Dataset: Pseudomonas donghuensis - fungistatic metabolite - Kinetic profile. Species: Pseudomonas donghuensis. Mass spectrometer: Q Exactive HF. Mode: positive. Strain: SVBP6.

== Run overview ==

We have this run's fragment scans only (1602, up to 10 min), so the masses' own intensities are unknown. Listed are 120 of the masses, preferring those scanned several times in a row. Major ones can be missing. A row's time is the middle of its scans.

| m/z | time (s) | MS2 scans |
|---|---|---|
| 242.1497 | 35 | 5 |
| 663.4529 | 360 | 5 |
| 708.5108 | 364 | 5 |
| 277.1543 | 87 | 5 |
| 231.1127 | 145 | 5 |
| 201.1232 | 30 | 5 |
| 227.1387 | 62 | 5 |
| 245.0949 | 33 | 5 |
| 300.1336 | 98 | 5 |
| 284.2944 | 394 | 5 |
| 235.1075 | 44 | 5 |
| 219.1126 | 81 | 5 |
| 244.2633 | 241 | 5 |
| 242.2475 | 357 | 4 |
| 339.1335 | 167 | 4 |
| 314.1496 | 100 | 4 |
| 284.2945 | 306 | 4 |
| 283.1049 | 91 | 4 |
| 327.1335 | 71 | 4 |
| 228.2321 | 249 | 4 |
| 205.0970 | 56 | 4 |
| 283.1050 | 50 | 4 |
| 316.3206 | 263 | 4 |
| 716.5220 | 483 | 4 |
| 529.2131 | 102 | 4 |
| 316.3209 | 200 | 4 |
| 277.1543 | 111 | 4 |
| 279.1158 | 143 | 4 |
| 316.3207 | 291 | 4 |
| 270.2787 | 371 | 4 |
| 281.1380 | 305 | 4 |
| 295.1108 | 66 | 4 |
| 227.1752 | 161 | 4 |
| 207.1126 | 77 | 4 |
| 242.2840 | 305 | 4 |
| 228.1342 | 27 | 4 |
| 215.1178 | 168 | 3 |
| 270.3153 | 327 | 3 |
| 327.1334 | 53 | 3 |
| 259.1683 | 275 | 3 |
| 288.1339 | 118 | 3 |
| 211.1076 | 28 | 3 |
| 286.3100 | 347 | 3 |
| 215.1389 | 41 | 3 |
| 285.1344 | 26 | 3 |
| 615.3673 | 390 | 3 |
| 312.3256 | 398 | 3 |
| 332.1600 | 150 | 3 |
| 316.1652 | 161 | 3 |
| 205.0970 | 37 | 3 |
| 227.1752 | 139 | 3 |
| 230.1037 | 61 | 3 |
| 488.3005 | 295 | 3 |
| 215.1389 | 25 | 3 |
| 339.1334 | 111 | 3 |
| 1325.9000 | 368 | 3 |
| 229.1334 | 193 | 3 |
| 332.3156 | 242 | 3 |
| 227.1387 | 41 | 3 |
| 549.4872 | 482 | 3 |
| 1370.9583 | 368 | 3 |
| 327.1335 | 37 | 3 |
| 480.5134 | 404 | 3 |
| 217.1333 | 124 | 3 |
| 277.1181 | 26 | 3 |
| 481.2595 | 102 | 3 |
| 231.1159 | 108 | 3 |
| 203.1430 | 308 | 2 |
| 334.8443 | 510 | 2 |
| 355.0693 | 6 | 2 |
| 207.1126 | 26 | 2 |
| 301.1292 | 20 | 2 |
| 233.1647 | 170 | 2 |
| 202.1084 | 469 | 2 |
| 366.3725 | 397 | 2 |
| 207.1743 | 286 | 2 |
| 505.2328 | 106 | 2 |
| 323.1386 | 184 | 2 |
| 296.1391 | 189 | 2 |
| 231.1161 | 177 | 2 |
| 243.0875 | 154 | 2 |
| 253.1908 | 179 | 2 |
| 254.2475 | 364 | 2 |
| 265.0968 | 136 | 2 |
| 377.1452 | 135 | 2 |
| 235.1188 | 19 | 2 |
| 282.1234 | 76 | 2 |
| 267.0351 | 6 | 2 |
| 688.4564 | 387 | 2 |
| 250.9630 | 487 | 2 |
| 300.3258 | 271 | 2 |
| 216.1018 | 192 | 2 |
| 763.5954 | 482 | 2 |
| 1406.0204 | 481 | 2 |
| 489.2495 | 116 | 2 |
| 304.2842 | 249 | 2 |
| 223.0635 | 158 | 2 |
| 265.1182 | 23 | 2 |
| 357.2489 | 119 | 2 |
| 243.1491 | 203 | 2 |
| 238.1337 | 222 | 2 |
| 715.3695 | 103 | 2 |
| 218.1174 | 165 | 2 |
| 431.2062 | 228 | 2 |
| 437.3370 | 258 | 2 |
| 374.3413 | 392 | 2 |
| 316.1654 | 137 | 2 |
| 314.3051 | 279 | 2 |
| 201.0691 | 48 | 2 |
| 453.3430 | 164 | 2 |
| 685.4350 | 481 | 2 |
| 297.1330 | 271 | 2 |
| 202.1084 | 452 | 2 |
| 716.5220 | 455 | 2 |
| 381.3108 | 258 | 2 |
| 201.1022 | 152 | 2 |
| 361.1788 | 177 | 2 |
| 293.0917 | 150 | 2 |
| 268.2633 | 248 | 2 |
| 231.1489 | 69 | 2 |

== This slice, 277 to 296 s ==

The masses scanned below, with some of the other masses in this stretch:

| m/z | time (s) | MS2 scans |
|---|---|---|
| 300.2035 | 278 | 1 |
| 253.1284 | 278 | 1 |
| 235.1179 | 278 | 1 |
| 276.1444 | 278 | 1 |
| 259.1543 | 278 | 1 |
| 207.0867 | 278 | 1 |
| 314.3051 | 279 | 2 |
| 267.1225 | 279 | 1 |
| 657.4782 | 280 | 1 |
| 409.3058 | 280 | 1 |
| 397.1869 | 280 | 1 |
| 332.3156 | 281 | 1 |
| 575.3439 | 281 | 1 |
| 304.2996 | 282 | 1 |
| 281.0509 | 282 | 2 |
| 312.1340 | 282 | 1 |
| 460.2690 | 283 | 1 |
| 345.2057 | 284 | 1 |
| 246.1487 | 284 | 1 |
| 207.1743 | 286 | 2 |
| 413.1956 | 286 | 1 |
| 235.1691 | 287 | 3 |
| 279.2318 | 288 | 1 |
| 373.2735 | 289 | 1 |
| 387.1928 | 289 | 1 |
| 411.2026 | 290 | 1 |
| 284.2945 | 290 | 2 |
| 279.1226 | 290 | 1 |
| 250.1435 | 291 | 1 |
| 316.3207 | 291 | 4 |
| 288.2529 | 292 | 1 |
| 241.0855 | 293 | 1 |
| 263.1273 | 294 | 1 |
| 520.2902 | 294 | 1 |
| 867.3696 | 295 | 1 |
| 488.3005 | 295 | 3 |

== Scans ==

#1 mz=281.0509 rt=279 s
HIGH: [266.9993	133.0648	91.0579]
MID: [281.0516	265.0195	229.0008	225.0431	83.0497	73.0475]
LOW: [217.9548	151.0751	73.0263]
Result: Reads as siloxane background ion.

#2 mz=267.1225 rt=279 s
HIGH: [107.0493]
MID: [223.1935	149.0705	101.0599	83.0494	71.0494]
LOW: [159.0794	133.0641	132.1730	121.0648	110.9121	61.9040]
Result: Composition C14H19O5+; not identified further.
Annotated peaks: 71.0494 C4H7O+; 83.0494 C5H7O+; 101.0599 C5H9O2+; 107.0493 C7H7O+; 121.0648 C8H9O+; 133.0641 C9H9O+

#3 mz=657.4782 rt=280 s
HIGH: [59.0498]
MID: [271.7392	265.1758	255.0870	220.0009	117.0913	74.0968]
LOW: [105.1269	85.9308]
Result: C33H68O12, seen as [M+H]+; assigned to PPG (11), CC(O)COC(C)COC(C)COC(C)COC(C)COC(C)COC(C)COC(C)COC(C)COC(C)COC(C)CO. Likely class: Organooxygen compounds.
Annotated peaks: 59.0498 C3H7O+; 117.0913 C6H13O2+; 255.0870 C12H15O6+
Ranked candidates for C33H68O12 [M+H]+: 0.93 PPG (11), CC(O)COC(C)COC(C)COC(C)COC(C)COC(C)COC(C)COC(C)COC(C)COC(C)COC(C)CO; 0.07 something else

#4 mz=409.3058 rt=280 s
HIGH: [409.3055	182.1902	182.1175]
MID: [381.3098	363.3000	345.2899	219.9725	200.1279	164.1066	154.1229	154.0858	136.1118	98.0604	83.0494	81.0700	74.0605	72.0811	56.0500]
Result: Composition C23H41N2O4+; not identified further.
Annotated peaks: 56.0500 C3H6N+; 72.0811 C4H10N+; 74.0605 C3H8NO+; 81.0700 C6H9+; 83.0494 C5H7O+; 98.0604 C5H8NO+; 136.1118 C9H14N+; 154.0858 C8H12NO2+; 154.1229 C9H16NO+; 164.1066 C10H14NO+; 182.1175 C10H16NO2+; 182.1902 C12H24N+; 200.1279 C10H18NO3+; 345.2899 C22H37N2O+ (loss of CH2O2 + H2O); 363.3000 C22H39N2O2+ (loss of CH2O2); 409.3055 precursor

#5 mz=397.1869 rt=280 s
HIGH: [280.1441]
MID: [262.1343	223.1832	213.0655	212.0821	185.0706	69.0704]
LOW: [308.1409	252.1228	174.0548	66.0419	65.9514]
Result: [M+H]+ of C21H24N4O4; a weak lead is CCC(C)C(NC(=O)c1cc2c(cn1)[nH]c1ccccc12)C(=O)NC(C)C(=O)O or something close to it. Likely class: Carboxylic acids and derivatives.
Annotated peaks: 69.0704 C5H9+; 185.0706 C11H9N2O+; 212.0821 C12H10N3O+; 213.0655 C12H9N2O2+; 262.1343 C17H16N3+; 280.1441 C17H18N3O+
Ranked candidates for C21H24N4O4 [M+H]+: 0.18 CCC(C)C(NC(=O)c1cc2c(cn1)[nH]c1ccccc12)C(=O)NC(C)C(=O)O; 0.04 CC(C)CC(NC(=O)c1cc2c(cn1)[nH]c1ccccc12)C(=O)NC(C)C(=O)O; 0.78 something else

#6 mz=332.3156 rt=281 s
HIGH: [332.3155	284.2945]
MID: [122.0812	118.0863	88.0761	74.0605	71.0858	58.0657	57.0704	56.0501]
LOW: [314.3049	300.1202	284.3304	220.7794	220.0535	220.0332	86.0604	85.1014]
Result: Composition C19H42NO3+; not identified further. Likely class: Organonitrogen compounds.
Annotated peaks: 56.0501 C3H6N+; 57.0704 C4H9+; 58.0657 C3H8N+; 71.0858 C5H11+; 74.0605 C3H8NO+; 85.1014 C6H13+; 86.0604 C4H8NO+; 88.0761 C4H10NO+; 118.0863 C5H12NO2+; 122.0812 C4H12NO3+; 284.2945 C18H38NO+ (loss of CH4O2); 314.3049 C19H40NO2+ (loss of H2O); 332.3155 precursor

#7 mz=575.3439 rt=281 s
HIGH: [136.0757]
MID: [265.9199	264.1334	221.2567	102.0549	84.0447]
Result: Low-mass fragments fit 136.0757 C8H10NO+, 102.0549 C4H8NO2+, 84.0447 C4H6NO+. Possible markers: 136.0757 (tyrosine immonium).

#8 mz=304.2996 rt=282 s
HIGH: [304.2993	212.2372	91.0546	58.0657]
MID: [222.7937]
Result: [M]+ of C21H38N: Benzododecinium, CCCCCCCCCCCC[N+](C)(C)Cc1ccccc1, or an isomer much like it. Likely class: Benzene and substituted derivatives.
Annotated peaks: 58.0657 C3H8N+; 91.0546 C7H7+; 212.2372 C14H30N+ (loss of C7H8); 304.2993 precursor

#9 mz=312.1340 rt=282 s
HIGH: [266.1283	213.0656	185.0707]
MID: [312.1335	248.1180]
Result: Ion C17H18N3O3+, likely [M+H]+ of C17H17N3O3; structure open.
Annotated peaks: 185.0707 C11H9N2O+; 213.0656 C12H9N2O2+ (loss of C5H9NO); 248.1180 C16H14N3+ (loss of CH2O2 + H2O); 266.1283 C16H16N3O+ (loss of CH2O2); 312.1335 precursor
Ranked candidates for C17H17N3O3 [M+H]+: 0.31 CC(C)C(NC(=O)c1cc2c(cn1)[nH]c1ccccc12)C(=O)O; 0.09 CC(C)C(NC(=O)c1nccc2c1[nH]c1ccccc12)C(=O)O (in silico); 0.60 something else

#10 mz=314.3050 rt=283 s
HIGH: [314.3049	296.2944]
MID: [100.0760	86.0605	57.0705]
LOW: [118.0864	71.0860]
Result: Ion C19H40NO2+, likely [M+H]+ of C19H39NO2; structure open.
Annotated peaks: 57.0705 C4H9+; 86.0605 C4H8NO+; 100.0760 C5H10NO+; 118.0864 C5H12NO2+; 296.2944 C19H38NO+ (loss of H2O); 314.3049 precursor

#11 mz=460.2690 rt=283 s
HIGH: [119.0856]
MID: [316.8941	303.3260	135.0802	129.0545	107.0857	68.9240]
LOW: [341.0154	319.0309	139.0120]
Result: Tentative formulas, best first: C26H38NO6+, score 0.69. Assuming C26H38NO6+: assigned product ions: 135.0802 C9H11O+, 129.0545 C6H9O3+, 119.0856 C9H11+, 107.0857 C8H11+.

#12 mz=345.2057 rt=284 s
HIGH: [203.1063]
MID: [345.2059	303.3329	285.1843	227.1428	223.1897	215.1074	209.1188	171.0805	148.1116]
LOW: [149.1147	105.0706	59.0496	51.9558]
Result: Ion C21H29O4+, likely [M+H]+ of C21H28O4; structure open. Likely class: Prenol lipids.
Annotated peaks: 59.0496 C3H7O+; 105.0706 C8H9+; 171.0805 C12H11O+; 203.1063 C13H15O2+; 215.1074 C14H15O2+; 227.1428 C16H19O+; 285.1843 C19H25O2+ (loss of C2H4O2); 345.2059 precursor
Ranked candidates for C21H28O4 [M+H]+: 0.38 Methyl 15-hydroxy-7-oxodehydroabietate, COC(=O)C1(C)CCCC2(C)c3ccc(C(C)(C)O)cc3C(=O)CC12; 0.27 COC(=O)C1(C)CCCC2(C)c3cc(OC)c(C(C)=O)cc3CCC12; 0.05 COC(=O)C1(C)CCCC2(C)c3cc(O)c(C(C)C)cc3C(=O)CC12; 0.30 something else

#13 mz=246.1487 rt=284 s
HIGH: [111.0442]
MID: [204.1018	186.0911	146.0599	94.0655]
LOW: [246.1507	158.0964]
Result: Ion C15H20NO2+, likely [M+H]+ of C15H19NO2; structure open.
Annotated peaks: 94.0655 C6H8N+; 111.0442 C6H7O2+; 146.0599 C9H8NO+; 158.0964 C11H12N+ (loss of C4H8O2); 186.0911 C12H12NO+ (loss of C3H8O); 204.1018 C12H14NO2+ (loss of C3H6); 246.1507 precursor

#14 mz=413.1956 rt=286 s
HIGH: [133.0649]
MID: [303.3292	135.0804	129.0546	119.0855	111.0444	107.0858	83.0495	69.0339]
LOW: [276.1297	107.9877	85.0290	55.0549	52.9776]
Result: Ion formula probably C24H29O6+.
Annotated peaks: 55.0549 C4H7+; 69.0339 C4H5O+; 83.0495 C5H7O+; 85.0290 C4H5O2+; 107.0858 C8H11+; 111.0444 C6H7O2+; 119.0855 C9H11+; 129.0546 C6H9O3+; 133.0649 C9H9O+; 135.0804 C9H11O+

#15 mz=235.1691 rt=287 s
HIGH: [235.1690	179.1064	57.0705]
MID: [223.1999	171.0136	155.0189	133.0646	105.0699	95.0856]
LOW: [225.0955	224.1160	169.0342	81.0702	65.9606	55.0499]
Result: Likely 3,5-Ditert-butyl-4-hydroxybenzaldehyde, CC(C)(C)c1cc(C=O)cc(C(C)(C)C)c1O (C15H22O2, [M+H]+).
Annotated peaks: 57.0705 C4H9+; 81.0702 C6H9+; 95.0856 C7H11+; 105.0699 C8H9+; 133.0646 C9H9O+; 179.1064 C11H15O2+ (loss of C4H8); 235.1690 precursor
Ranked candidates for C15H22O2 [M+H]+: 0.80 3,5-Ditert-butyl-4-hydroxybenzaldehyde, CC(C)(C)c1cc(C=O)cc(C(C)(C)C)c1O; 0.06 3,5-Di-tert-butylsalicylaldehyde, CC(C)(C)c1cc(C=O)c(O)c(C(C)(C)C)c1; 0.14 something else

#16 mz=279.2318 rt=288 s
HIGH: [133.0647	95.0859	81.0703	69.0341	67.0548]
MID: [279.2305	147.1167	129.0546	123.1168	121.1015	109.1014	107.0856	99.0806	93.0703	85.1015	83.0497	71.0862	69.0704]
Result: Composition C18H31O2+; not identified further. Likely class: Fatty Acyls.
Annotated peaks: 67.0548 C5H7+; 69.0341 C4H5O+; 69.0704 C5H9+; 71.0862 C5H11+; 81.0703 C6H9+; 83.0497 C5H7O+; 85.1015 C6H13+; 93.0703 C7H9+; 95.0859 C7H11+; 99.0806 C6H11O+; 107.0856 C8H11+; 109.1014 C8H13+; 121.1015 C9H13+; 123.1168 C9H15+; 133.0647 C9H9O+; 147.1167 C11H15+; 279.2305 precursor

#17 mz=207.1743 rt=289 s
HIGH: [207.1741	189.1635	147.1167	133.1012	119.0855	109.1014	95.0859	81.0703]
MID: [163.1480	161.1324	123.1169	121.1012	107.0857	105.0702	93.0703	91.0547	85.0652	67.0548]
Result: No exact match. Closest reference: b-Caryophyllene oxide, C=C1CCC2OC2(C)CCC2C1CC2(C)C ([M+H]+ 221.1900), shifted by -14.0157 (-CH2). (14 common, 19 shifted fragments) Ion C14H23O+, neutral C14H22O. Most simply one CH2 fewer (demethylated form or lower homolog), position undetermined. Treat the relationship as a lead only.
Annotated peaks: 67.0548 C5H7+; 81.0703 C6H9+; 85.0652 C5H9O+; 91.0547 C7H7+; 93.0703 C7H9+; 95.0859 C7H11+; 105.0702 C8H9+; 107.0857 C8H11+; 109.1014 C8H13+ (loss of C6H10O); 119.0855 C9H11+ (loss of C5H12O); 121.1012 C9H13+ (loss of C5H10O); 123.1169 C9H15+ (loss of C5H8O); 133.1012 C10H13+ (loss of C4H10O); 147.1167 C11H15+ (loss of C3H8O); 161.1324 C12H17+ (loss of C2H6O); 163.1480 C12H19+ (loss of C2H4O); 189.1635 C14H21+ (loss of H2O); 207.1741 precursor

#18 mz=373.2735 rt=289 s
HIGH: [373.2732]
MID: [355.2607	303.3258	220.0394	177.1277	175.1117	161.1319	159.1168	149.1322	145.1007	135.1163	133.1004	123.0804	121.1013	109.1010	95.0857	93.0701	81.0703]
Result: Composition C24H37O3+; not identified further. Likely class: Steroids and steroid derivatives.
Annotated peaks: 81.0703 C6H9+; 93.0701 C7H9+; 95.0857 C7H11+; 109.1010 C8H13+; 121.1013 C9H13+; 123.0804 C8H11O+; 133.1004 C10H13+; 135.1163 C10H15+; 145.1007 C11H13+; 149.1322 C11H17+; 159.1168 C12H15+; 161.1319 C12H17+; 175.1117 C12H15O+; 177.1277 C12H17O+; 373.2732 precursor
Ranked candidates: 0.18 CC(CCC(=O)O)C1CCC2C3CC(=O)C4CC(O)CCC4(C)C3CCC12C as [M+H-H2O]+; 0.05 CC(CCC(=O)O)C1CCC2C3=CC(=O)C4CCCCC4(C)C3CCC21C as [M+H]+ (in silico); 0.77 something else

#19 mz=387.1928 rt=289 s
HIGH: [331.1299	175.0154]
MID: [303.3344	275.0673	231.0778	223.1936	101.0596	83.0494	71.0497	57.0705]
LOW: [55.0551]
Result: Ion formula probably C21H27N2O5+.
Annotated peaks: 55.0551 C4H7+; 57.0705 C4H9+; 71.0497 C4H7O+; 83.0494 C5H7O+; 101.0596 C5H9O2+; 275.0673 C13H11N2O5+; 331.1299 C17H19N2O5+ (loss of C4H8)

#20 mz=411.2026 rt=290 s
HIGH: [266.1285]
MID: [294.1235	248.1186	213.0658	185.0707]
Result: Likely CC(C)C(NC(=O)C(NC(=O)c1cc2c(cn1)[nH]c1ccccc12)C(C)C)C(=O)O or a close isomer (C22H26N4O4, [M+H]+). Likely class: Carboxylic acids and derivatives.
Annotated peaks: 185.0707 C11H9N2O+; 213.0658 C12H9N2O2+; 248.1186 C16H14N3+; 266.1285 C16H16N3O+; 294.1235 C17H16N3O2+

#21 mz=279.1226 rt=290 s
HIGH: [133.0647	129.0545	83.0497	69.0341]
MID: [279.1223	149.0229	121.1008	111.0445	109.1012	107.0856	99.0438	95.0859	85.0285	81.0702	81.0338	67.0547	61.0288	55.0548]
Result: Composition C15H19O5+; not identified further.
Annotated peaks: 55.0548 C4H7+; 61.0288 C2H5O2+; 67.0547 C5H7+; 69.0341 C4H5O+; 81.0338 C5H5O+; 81.0702 C6H9+; 83.0497 C5H7O+; 85.0285 C4H5O2+; 95.0859 C7H11+; 99.0438 C5H7O2+; 107.0856 C8H11+; 109.1012 C8H13+; 111.0445 C6H7O2+; 121.1008 C9H13+; 129.0545 C6H9O3+; 133.0647 C9H9O+; 149.0229 C8H5O3+; 279.1223 precursor

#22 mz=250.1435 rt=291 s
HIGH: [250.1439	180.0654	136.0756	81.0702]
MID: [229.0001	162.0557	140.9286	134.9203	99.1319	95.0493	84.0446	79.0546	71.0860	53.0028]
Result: Composition C14H20NO3+; not identified further.
Annotated peaks: 53.0028 C3HO+; 71.0860 C5H11+; 79.0546 C6H7+; 81.0702 C6H9+; 84.0446 C4H6NO+; 95.0493 C6H7O+; 136.0756 C8H10NO+; 162.0557 C9H8NO2+ (loss of C5H12O); 180.0654 C9H10NO3+ (loss of C5H10); 250.1439 precursor

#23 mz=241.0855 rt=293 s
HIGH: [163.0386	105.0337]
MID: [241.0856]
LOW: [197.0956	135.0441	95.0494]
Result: [M+H]+ of C15H12O3; best candidate, uncertain: methyl 4-benzoylbenzoate, COC(=O)c1ccc(C(=O)c2ccccc2)cc1. Likely class: Benzene and substituted derivatives.
Annotated peaks: 105.0337 C7H5O+; 163.0386 C9H7O3+ (loss of C6H6); 241.0856 precursor
Ranked candidates for C15H12O3 [M+H]+: 0.51 methyl 4-benzoylbenzoate, COC(=O)c1ccc(C(=O)c2ccccc2)cc1; 0.03 Cc1cc2ooc2c(C(=O)c2ccccc2)c1C; 0.46 something else

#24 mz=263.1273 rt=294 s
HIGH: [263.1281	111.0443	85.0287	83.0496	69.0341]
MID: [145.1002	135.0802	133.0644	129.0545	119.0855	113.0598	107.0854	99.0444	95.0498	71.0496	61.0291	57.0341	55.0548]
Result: Composition C15H19O4+; not identified further.
Annotated peaks: 55.0548 C4H7+; 57.0341 C3H5O+; 61.0291 C2H5O2+; 69.0341 C4H5O+; 71.0496 C4H7O+; 83.0496 C5H7O+; 85.0287 C4H5O2+; 95.0498 C6H7O+; 99.0444 C5H7O2+; 107.0854 C8H11+; 111.0443 C6H7O2+; 113.0598 C6H9O2+; 119.0855 C9H11+; 129.0545 C6H9O3+; 133.0644 C9H9O+; 135.0802 C9H11O+; 263.1281 precursor

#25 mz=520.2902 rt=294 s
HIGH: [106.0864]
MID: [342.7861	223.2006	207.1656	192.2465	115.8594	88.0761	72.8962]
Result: Low-mass fragments fit 106.0864 C4H12NO2+, 88.0761 C4H10NO+. Tentative formulas, best first: C28H42NO8+, score 0.49.

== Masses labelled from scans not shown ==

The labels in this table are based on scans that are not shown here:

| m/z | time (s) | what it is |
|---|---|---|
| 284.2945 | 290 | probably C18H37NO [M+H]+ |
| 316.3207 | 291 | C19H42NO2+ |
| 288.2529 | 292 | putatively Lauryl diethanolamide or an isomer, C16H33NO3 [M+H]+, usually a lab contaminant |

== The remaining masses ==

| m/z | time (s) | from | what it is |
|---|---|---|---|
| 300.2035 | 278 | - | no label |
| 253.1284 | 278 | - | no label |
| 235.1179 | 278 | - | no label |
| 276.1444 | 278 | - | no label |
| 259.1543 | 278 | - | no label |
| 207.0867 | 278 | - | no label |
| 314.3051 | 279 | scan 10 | probably C19H39NO2 [M+H]+ |
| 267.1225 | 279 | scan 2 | C14H19O5+ |
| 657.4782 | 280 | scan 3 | PPG (11), C33H68O12 [M+H]+, usually a lab contaminant |
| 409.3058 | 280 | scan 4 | C23H41N2O4+ |
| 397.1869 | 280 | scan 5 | tentatively CCC(C)C(NC(=O)c1cc2c(cn1)[nH]c1ccccc12)C(=O)NC(C)C(=O)O or an isomer, C21H24N4O4 [M+H]+ |
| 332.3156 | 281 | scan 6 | C19H42NO3+ |
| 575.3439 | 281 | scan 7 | no label |
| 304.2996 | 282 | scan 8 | Benzododecinium or an isomer, C21H38N [M]+, usually a lab contaminant |
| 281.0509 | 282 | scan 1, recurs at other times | probably a siloxane background ion (perhaps background, or a peak's tail) |
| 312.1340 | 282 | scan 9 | probably C17H17N3O3 [M+H]+ |
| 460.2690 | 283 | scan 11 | no label |
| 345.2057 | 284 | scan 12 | probably C21H28O4 [M+H]+ |
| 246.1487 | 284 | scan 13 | probably C15H19NO2 [M+H]+ |
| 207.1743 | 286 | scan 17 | probably C14H22O [M+H]+ |
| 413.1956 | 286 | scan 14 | tentatively C24H29O6+ |
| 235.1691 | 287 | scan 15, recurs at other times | likely 3,5-Ditert-butyl-4-hydroxybenzaldehyde, C15H22O2 [M+H]+, usually a lab contaminant (perhaps background, or a peak's tail) |
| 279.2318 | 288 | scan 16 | C18H31O2+ |
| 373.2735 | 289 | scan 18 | C24H37O3+ |
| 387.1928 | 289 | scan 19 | tentatively C21H27N2O5+ |
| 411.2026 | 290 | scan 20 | likely CC(C)C(NC(=O)C(NC(=O)c1cc2c(cn1)[nH]c1ccccc12)C(C)C)C(=O)O or an isomer, C22H26N4O4 [M+H]+ |
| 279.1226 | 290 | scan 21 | C15H19O5+ |
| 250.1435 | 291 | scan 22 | C14H20NO3+ |
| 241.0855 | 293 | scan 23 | tentatively methyl 4-benzoylbenzoate, C15H12O3 [M+H]+, usually a lab contaminant |
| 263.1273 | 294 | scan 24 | C15H19O4+ |
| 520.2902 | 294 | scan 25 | no label |
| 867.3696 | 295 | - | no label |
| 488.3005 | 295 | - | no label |